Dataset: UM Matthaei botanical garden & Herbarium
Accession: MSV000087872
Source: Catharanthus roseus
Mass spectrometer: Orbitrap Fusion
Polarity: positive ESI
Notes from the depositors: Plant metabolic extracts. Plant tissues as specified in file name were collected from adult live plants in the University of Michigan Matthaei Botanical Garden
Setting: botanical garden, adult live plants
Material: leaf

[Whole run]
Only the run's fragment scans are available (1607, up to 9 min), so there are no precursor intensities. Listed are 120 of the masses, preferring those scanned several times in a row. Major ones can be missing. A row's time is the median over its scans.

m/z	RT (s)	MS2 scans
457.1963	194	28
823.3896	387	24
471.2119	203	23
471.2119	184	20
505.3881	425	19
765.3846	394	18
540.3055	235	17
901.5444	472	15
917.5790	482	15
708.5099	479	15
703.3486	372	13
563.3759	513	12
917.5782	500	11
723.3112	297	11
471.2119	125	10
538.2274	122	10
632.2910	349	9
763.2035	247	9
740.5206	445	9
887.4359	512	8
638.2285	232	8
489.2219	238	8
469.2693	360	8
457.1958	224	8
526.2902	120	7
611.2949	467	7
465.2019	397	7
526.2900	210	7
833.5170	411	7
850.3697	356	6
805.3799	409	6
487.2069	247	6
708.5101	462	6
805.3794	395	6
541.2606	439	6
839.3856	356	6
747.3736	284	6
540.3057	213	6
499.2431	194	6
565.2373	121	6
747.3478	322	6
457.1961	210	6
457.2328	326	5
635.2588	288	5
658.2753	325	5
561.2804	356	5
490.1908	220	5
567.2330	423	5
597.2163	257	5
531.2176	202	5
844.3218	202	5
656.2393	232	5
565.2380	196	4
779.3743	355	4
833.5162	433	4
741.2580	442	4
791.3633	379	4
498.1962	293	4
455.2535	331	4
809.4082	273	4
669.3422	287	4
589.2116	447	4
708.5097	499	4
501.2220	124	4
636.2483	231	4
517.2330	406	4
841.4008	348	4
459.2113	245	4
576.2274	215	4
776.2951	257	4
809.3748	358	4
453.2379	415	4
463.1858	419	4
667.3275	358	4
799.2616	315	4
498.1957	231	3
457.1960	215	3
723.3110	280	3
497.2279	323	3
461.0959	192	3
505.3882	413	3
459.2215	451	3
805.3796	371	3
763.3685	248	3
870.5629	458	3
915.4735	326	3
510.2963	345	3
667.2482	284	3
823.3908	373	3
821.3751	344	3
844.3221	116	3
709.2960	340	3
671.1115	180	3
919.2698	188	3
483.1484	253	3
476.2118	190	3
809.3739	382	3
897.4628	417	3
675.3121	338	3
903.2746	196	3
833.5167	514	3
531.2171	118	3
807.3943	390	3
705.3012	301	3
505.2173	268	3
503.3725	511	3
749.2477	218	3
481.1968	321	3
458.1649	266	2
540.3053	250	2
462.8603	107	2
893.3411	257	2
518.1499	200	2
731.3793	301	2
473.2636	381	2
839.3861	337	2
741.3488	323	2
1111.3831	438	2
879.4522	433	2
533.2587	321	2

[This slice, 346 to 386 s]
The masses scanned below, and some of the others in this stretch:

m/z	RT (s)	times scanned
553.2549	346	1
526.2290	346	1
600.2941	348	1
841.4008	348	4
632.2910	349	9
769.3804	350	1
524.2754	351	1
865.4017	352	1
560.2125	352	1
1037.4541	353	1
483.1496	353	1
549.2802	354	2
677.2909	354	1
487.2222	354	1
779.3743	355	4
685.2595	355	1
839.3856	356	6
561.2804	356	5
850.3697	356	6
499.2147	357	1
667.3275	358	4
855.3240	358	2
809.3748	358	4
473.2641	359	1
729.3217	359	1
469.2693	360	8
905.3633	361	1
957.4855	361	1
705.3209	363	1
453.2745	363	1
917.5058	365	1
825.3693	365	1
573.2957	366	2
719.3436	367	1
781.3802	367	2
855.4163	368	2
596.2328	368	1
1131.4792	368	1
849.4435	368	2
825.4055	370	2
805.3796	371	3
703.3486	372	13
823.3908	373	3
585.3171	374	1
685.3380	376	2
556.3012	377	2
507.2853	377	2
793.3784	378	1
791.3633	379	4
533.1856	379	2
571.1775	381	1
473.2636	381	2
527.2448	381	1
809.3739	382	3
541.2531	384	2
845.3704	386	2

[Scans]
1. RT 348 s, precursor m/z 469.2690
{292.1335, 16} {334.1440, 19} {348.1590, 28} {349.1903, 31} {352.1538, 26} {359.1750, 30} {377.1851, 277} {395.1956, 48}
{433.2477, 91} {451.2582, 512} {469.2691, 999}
Ion C27H37N2O5+, likely [M+H]+ of C27H36N2O5; structure open.
Fragment ions:
469.2691 C27H37N2O5+ (precursor)
451.2582 C27H35N2O4+
433.2477 C27H33N2O3+
395.1956 C23H27N2O4+
352.1538 C21H22NO4+
349.1903 C22H25N2O2+

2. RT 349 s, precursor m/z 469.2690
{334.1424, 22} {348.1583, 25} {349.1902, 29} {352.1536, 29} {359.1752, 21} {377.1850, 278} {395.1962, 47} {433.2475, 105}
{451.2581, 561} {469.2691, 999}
Ion C27H37N2O5+, likely [M+H]+ of C27H36N2O5; structure open.
Fragment ions:
469.2691 C27H37N2O5+ (precursor)
451.2581 C27H35N2O4+
433.2475 C27H33N2O3+
395.1962 C23H27N2O4+
352.1536 C21H22NO4+
349.1902 C22H25N2O2+

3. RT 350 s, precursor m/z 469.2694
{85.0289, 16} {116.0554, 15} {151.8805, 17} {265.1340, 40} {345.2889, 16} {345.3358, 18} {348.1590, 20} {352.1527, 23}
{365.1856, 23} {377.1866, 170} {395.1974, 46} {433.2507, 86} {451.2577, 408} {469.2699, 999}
Ion C27H37N2O5+, likely [M+H]+ of C27H36N2O5; structure open.
Fragment ions:
469.2699 C27H37N2O5+ (precursor)
451.2577 C27H35N2O4+
433.2507 C27H33N2O3+
395.1974 C23H27N2O4+
365.1856 C22H25N2O3+
265.1340 C17H17N2O+
85.0289 C4H5O2+

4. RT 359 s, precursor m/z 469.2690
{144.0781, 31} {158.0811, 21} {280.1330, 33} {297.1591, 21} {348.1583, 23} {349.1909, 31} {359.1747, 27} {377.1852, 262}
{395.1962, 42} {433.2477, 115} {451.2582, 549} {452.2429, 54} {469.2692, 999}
Ion C27H37N2O5+, likely [M+H]+ of C27H36N2O5; structure open.
Fragment ions:
469.2692 C27H37N2O5+ (precursor)
452.2429 C27H34NO5+
451.2582 C27H35N2O4+
433.2477 C27H33N2O3+
395.1962 C23H27N2O4+
349.1909 C22H25N2O2+
280.1330 C18H18NO2+

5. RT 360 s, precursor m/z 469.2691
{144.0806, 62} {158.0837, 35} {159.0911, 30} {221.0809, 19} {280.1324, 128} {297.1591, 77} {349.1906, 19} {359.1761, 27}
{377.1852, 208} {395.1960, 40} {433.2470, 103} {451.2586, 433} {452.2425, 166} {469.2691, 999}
Ion C27H37N2O5+, likely [M+H]+ of C27H36N2O5; structure open.
Fragment ions:
469.2691 C27H37N2O5+ (precursor)
452.2425 C27H34NO5+
451.2586 C27H35N2O4+
433.2470 C27H33N2O3+
395.1960 C23H27N2O4+
349.1906 C22H25N2O2+
297.1591 C18H21N2O2+
280.1324 C18H18NO2+
221.0809 C12H13O4+
159.0911 C10H11N2+
144.0806 C10H10N+

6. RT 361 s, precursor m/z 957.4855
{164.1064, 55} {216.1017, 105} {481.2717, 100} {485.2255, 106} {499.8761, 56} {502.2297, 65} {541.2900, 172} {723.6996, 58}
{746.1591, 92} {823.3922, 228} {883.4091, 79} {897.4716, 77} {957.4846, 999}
Best ion formula, uncertain: C49H74NaO17+. Another ion of the same compound would help confirm this.

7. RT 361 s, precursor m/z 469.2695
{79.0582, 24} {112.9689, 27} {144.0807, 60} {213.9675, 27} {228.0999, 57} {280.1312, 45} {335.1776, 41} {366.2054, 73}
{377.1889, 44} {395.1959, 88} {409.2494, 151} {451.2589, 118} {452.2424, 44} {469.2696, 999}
The ion is C27H37N2O5+.
Fragment ions:
469.2696 C27H37N2O5+ (precursor)
452.2424 C27H34NO5+
451.2589 C27H35N2O4+
409.2494 C25H33N2O3+
395.1959 C23H27N2O4+
366.2054 C23H28NO3+
280.1312 C15H20O5+•
228.0999 C11H16O5+•
144.0807 C10H10N+

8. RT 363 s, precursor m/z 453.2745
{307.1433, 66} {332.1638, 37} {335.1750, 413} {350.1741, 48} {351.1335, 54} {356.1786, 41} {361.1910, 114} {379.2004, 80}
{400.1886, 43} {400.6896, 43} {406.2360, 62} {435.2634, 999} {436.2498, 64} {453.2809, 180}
Best ion formula, uncertain: C27H37N2O4+.
Fragment ions:
436.2498 C27H34NO4+
435.2634 C27H35N2O3+
406.2360 C26H32NO3+
379.2004 C23H27N2O3+
350.1741 C22H24NO3+
335.1750 C21H23N2O2+
307.1433 C19H19N2O2+

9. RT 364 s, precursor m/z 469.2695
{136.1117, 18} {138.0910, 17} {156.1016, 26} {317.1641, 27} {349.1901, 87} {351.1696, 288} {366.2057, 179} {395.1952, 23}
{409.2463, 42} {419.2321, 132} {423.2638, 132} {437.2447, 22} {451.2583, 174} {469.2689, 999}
Ion C27H37N2O5+, likely [M+H]+ of C27H36N2O5; structure open.
Fragment ions:
469.2689 C27H37N2O5+ (precursor)
451.2583 C27H35N2O4+
437.2447 C26H33N2O4+
423.2638 C26H35N2O3+
419.2321 C26H31N2O3+
395.1952 C23H27N2O4+
366.2057 C23H28NO3+
351.1696 C21H23N2O3+
349.1901 C22H25N2O2+
156.1016 C8H14NO2+
138.0910 C8H12NO+
136.1117 C9H14N+

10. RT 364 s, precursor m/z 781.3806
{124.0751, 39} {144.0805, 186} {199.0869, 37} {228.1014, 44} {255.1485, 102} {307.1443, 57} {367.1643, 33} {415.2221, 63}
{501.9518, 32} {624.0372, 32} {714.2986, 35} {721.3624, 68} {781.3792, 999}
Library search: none. Formula: undetermined. Losses from the precursor: C2H4O2 to 721.3624. Low-mass fragments fit 144.0805 C10H10N+.

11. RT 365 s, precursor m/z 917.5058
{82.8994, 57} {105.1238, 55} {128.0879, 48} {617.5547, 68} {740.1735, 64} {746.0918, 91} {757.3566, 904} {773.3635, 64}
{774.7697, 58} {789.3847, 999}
Best ion formula, uncertain: C46H75O18+. What was isolated is the M+2 isotope of that ion.

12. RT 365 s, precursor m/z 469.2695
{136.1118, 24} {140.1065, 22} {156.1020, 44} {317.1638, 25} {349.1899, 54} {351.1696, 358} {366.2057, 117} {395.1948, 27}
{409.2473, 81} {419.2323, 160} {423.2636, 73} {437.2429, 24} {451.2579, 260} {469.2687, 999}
Ion C27H37N2O5+, likely [M+H]+ of C27H36N2O5; structure open.
Fragment ions:
469.2687 C27H37N2O5+ (precursor)
451.2579 C27H35N2O4+
437.2429 C26H33N2O4+
423.2636 C26H35N2O3+
419.2323 C26H31N2O3+
409.2473 C25H33N2O3+
366.2057 C23H28NO3+
351.1696 C21H23N2O3+
349.1899 C22H25N2O2+
156.1020 C8H14NO2+
140.1065 C8H14NO+
136.1118 C9H14N+

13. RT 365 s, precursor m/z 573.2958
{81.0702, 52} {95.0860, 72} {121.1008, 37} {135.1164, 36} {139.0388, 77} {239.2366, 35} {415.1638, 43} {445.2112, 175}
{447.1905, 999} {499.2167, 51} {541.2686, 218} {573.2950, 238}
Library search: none. Candidate ion formulas, none certain: C34H41N2O6+ 0.10. Losses from the precursor: CH4O to 541.2686. Low-mass fragments fit 95.0860 C7H11+, 81.0702 C6H9+.

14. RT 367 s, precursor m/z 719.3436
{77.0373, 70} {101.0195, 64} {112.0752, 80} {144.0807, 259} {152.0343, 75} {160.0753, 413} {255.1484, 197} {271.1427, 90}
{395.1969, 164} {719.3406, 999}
Best ion formula, uncertain: C42H47N4O7+.
Fragment ions:
719.3406 C42H47N4O7+ (precursor)
395.1969 C23H27N2O4+
271.1427 C13H21NO5+•
255.1484 C16H19N2O+
160.0753 C10H10NO+
152.0343 C7H6NO3+
144.0807 C10H10N+
112.0752 C6H10NO+

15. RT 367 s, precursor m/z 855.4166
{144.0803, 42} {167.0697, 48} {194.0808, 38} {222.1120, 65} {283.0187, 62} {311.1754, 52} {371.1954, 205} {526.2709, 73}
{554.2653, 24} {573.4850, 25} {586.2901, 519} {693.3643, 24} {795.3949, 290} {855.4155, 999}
Ion C47H59N4O11+, likely [M+H]+ of C47H58N4O11; structure open.
Fragment ions:
855.4155 C47H59N4O11+ (precursor)
795.3949 C45H55N4O9+
586.2901 C34H40N3O6+
554.2653 C33H36N3O5+
526.2709 C32H36N3O4+
371.1954 C21H27N2O4+
311.1754 C19H23N2O2+
283.0187 C10H7N2O8+
222.1120 C12H16NO3+
194.0808 C10H12NO3+
167.0697 C9H11O3+
144.0803 C10H10N+

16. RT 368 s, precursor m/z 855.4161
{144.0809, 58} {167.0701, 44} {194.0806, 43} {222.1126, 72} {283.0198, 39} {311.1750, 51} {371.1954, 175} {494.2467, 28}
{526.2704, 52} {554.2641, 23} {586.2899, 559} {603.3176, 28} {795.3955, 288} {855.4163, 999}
Ion C47H59N4O11+, likely [M+H]+ of C47H58N4O11; structure open.
Fragment ions:
855.4163 C47H59N4O11+ (precursor)
795.3955 C45H55N4O9+
586.2899 C34H40N3O6+
554.2641 C33H36N3O5+
526.2704 C32H36N3O4+
371.1954 C21H27N2O4+
311.1750 C19H23N2O2+
283.0198 C10H7N2O8+
222.1126 C12H16NO3+
194.0806 C10H12NO3+
167.0701 C9H11O3+
144.0809 C10H10N+

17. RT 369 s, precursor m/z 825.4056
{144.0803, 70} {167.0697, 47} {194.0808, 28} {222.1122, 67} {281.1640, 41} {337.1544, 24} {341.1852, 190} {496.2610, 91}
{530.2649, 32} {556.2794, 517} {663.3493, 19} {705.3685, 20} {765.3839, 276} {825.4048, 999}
[M+H]+ of C46H56N4O10; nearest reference CCC(=O)CC1CN(C=O)CCc2c([nH]c3ccccc23)C(C(=O)OC)(c2cc3c(cc2OC)N(C)C2C(O)(C(=O)OC)C(OC(C)=O)C4(CC)C=CCN5CCC32C54)C1, or a close isomer.
Fragment ions:
825.4048 C46H57N4O10+ (precursor)
765.3839 C44H53N4O8+
705.3685 C42H49N4O6+
556.2794 C33H38N3O5+
496.2610 C31H34N3O3+
341.1852 C20H25N2O3+
337.1544 C20H21N2O3+
281.1640 C18H21N2O+
222.1122 C12H16NO3+
194.0808 C10H12NO3+
167.0697 C9H11O3+
144.0803 C10H10N+

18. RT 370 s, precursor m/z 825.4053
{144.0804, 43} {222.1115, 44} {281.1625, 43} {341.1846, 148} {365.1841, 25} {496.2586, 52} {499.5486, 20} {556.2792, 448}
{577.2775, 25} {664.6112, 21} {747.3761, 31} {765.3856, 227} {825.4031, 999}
Level 3: C46H56N4O10 | [M+H]+ | CCC(=O)CC1CN(C=O)CCc2c([nH]c3ccccc23)C(C(=O)OC)(c2cc3c(cc2OC)N(C)C2C(O)(C(=O)OC)C(OC(C)=O)C4(CC)C=CCN5CCC32C54)C1 or isomer.
Fragment ions:
825.4031 C46H57N4O10+ (precursor)
765.3856 C44H53N4O8+
747.3761 C44H51N4O7+
556.2792 C33H38N3O5+
496.2586 C31H34N3O3+
341.1846 C20H25N2O3+
144.0804 C10H10N+

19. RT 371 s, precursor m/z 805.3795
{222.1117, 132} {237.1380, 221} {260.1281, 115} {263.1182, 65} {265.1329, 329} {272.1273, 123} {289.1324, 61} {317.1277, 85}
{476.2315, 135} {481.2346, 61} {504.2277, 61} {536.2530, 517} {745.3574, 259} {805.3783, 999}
Best ion formula, uncertain: C46H53N4O9+. Another ion of the same compound would help confirm this.
Fragment ions:
805.3783 C46H53N4O9+ (precursor)
745.3574 C44H49N4O7+
536.2530 C33H34N3O4+
504.2277 C32H30N3O3+
481.2346 C27H33N2O6+
317.1277 C20H17N2O2+
289.1324 C19H17N2O+
265.1329 C17H17N2O+
263.1182 C17H15N2O+
260.1281 C15H18NO3+
237.1380 C16H17N2+
222.1117 C12H16NO3+

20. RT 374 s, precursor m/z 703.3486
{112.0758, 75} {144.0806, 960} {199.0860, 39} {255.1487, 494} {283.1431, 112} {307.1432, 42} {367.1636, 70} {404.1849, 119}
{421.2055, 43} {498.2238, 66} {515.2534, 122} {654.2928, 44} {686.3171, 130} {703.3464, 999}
Ion C42H47N4O6+, likely [M+H]+ of C42H46N4O6; structure open.
Chance of each structure for C42H46N4O6 [M+H]+:
CCC12C=CCN3CCC4(C(=C(C(=O)OC)C1)Nc1cc(O)c(C5C6OC6C67CCC8(Nc9ccccc9C89CCN5C69)C(C(=O)OC)C7)cc14)C32 (0.08)
Melosuavine E, CCC12C=CCN3CCC4(C(=Nc5cc(O)c(C6C=CC7(CC)CC(C(=O)OC)C8=Nc9c(O)cccc9C89CCN6C79)cc54)C(C(=O)OC)C1)C32 (0.06)
CCC12CC(C(=O)OC)=C3Nc4ccccc4C34CCN(C(c3ccc5c(c3)C36CCN7CC=CC8(CC3(C(=O)OC)C(O)(N5)C8C)C76)C3OC31)C42 (0.04)
other (0.82)
Fragment ions:
703.3464 C42H47N4O6+ (precursor)
515.2534 C31H35N2O5+
404.1849 C25H26NO4+
307.1432 C19H19N2O2+
283.1431 C17H19N2O2+
255.1487 C16H19N2O+
199.0860 C12H11N2O+
144.0806 C10H10N+
112.0758 C6H10NO+

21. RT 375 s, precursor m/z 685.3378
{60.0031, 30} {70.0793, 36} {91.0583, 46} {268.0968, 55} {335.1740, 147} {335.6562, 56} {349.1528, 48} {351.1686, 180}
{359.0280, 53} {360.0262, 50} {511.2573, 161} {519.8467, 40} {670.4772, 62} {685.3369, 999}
The ion is C42H45N4O5+. Another ion of the same compound would help confirm this.

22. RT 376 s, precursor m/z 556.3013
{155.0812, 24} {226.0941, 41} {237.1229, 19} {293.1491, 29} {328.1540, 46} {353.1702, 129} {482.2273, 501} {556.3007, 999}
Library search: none. Candidate ion formulas, none certain: C30H42N3O7+ 0.13.

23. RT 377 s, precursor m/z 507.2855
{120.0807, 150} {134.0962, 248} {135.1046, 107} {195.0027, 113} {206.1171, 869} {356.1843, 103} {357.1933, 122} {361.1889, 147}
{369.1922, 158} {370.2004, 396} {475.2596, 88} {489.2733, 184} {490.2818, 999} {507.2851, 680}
Best ion formula, uncertain: C30H39N2O5+.
Fragment ions:
507.2851 C30H39N2O5+ (precursor)
490.2818 C30H38N2O4+•
489.2733 C30H37N2O4+
475.2596 C29H35N2O4+
370.2004 C22H28NO4+
369.1922 C22H27NO4+•
361.1889 C20H27NO5+•
357.1933 C21H27NO4+•
356.1843 C21H26NO4+
206.1171 C12H16NO2+
135.1046 C9H13N+•
134.0962 C9H12N+
120.0807 C8H10N+

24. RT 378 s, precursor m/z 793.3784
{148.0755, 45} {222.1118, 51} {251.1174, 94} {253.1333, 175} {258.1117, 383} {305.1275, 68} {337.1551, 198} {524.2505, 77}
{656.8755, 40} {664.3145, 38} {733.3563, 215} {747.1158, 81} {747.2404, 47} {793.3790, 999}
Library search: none. Formula: undetermined. Losses from the precursor: C2H4O2 to 733.3563.

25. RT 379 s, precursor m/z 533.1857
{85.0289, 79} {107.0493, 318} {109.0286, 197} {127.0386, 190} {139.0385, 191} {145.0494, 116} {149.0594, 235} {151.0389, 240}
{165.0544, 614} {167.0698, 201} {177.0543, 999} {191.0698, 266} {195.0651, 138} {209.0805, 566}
The ion is C23H33O14+.
Fragment ions:
209.0805 C11H13O4+
195.0651 C10H11O4+
191.0698 C11H11O3+
177.0543 C10H9O3+
167.0698 C9H11O3+
165.0544 C9H9O3+
151.0389 C8H7O3+
149.0594 C9H9O2+
145.0494 C6H9O4+
139.0385 C7H7O3+
127.0386 C6H7O3+
109.0286 C6H5O2+
107.0493 C7H7O+
85.0289 C4H5O2+

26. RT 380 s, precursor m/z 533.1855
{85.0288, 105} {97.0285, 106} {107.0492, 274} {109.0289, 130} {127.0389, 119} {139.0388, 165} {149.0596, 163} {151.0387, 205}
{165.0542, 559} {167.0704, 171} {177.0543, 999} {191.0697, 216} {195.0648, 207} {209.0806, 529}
The ion is C23H33O14+.
Fragment ions:
209.0806 C11H13O4+
195.0648 C10H11O4+
191.0697 C11H11O3+
177.0543 C10H9O3+
167.0704 C9H11O3+
165.0542 C9H9O3+
151.0387 C8H7O3+
149.0596 C9H9O2+
139.0388 C7H7O3+
127.0389 C6H7O3+
109.0289 C6H5O2+
107.0492 C7H7O+
97.0285 C5H5O2+
85.0288 C4H5O2+

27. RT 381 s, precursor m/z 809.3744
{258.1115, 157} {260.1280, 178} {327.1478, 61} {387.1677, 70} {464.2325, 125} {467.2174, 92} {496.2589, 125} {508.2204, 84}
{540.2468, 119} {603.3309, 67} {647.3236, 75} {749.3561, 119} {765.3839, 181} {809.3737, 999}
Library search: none. Formula: undetermined. Losses from the precursor: CO2 to 765.3839, C2H4O2 to 749.3561, C6H10O5 to 647.3236.

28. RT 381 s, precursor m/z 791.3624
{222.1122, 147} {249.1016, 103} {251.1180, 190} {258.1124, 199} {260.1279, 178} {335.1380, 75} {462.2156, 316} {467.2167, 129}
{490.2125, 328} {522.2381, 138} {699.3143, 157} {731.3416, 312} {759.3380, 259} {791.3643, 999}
Best ion formula, uncertain: C39H60KO14+. Another ion of the same compound would help confirm this.
Fragment ions:
791.3643 C39H60KO14+ (precursor)
759.3380 C38H56KO13+
731.3416 C37H56KO12+
699.3143 C36H52KO11+
522.2381 C29H39KO6+•
490.2125 C28H35KO5+•
462.2156 C27H35KO4+•

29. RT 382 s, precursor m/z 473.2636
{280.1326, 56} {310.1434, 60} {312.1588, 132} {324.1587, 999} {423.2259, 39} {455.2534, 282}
Best ion formula, uncertain: C26H37N2O6+.
Fragment ions:
455.2534 C26H35N2O5+
324.1587 C20H22NO3+
312.1588 C19H22NO3+
310.1434 C19H20NO3+
280.1326 C18H18NO2+

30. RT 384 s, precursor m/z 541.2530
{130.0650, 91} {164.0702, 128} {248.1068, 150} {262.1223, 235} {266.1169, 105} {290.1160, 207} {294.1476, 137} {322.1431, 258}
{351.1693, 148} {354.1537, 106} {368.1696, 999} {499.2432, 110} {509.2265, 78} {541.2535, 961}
Best ion formula, uncertain: C27H38N2NaO8+. Another ion of the same compound would help confirm this.
Fragment ions:
541.2535 C27H38N2NaO8+ (precursor)
509.2265 C26H34N2NaO7+
499.2432 C25H36N2NaO7+
294.1476 C17H21NNaO2+
290.1160 C17H17NNaO2+
266.1169 C17H16NO2+
262.1223 C18H16NO+
248.1068 C17H14NO+
164.0702 C9H10NO2+
130.0650 C9H8N+

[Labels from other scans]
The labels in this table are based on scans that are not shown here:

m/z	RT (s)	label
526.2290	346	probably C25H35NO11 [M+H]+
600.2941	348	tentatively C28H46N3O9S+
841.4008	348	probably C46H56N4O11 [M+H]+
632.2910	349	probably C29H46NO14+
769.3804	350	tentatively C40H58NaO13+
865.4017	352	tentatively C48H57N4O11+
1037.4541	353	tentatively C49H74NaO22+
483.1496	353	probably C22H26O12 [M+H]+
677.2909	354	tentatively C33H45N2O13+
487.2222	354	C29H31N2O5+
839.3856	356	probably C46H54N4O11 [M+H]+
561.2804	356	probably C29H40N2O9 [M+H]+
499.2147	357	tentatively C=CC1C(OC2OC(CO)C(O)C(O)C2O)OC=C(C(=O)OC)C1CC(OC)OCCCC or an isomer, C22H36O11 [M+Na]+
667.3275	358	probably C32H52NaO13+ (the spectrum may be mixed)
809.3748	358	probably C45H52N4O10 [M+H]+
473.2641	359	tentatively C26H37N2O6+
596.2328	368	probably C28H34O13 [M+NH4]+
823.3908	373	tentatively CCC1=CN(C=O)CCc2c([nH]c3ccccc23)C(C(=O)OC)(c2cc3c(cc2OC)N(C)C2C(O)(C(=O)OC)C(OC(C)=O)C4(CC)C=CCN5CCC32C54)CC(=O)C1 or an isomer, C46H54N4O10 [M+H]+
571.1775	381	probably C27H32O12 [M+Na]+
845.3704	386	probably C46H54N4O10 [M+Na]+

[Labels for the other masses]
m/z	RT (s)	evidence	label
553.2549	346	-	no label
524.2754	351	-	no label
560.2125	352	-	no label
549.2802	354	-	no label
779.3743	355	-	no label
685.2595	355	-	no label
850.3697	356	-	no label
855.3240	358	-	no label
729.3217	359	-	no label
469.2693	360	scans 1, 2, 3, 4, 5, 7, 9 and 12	probably C27H36N2O5 [M+H]+
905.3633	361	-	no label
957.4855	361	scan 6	tentatively C49H74NaO17+
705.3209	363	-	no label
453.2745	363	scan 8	tentatively C27H37N2O4+
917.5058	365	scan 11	perhaps an isotope peak of C46H75O18+
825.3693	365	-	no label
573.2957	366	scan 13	no label
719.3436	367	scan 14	tentatively C42H47N4O7+
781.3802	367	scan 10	no label
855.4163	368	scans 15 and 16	probably C47H58N4O11 [M+H]+
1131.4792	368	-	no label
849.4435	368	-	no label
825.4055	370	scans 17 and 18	tentatively CCC(=O)CC1CN(C=O)CCc2c([nH]c3ccccc23)C(C(=O)OC)(c2cc3c(cc2OC)N(C)C2C(O)(C(=O)OC)C(OC(C)=O)C4(CC)C=CCN5CCC32C54)C1 or an isomer, C46H56N4O10 [M+H]+
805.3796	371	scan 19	tentatively C46H53N4O9+
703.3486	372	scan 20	probably C42H46N4O6 [M+H]+
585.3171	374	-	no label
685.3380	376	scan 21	probably C42H45N4O5+
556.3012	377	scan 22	no label
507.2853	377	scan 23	tentatively C30H39N2O5+
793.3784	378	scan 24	no label
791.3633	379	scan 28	tentatively C39H60KO14+
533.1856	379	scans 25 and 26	C23H33O14+
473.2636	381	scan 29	tentatively C26H37N2O6+
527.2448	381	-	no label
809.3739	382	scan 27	no label
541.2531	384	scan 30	tentatively C27H38N2NaO8+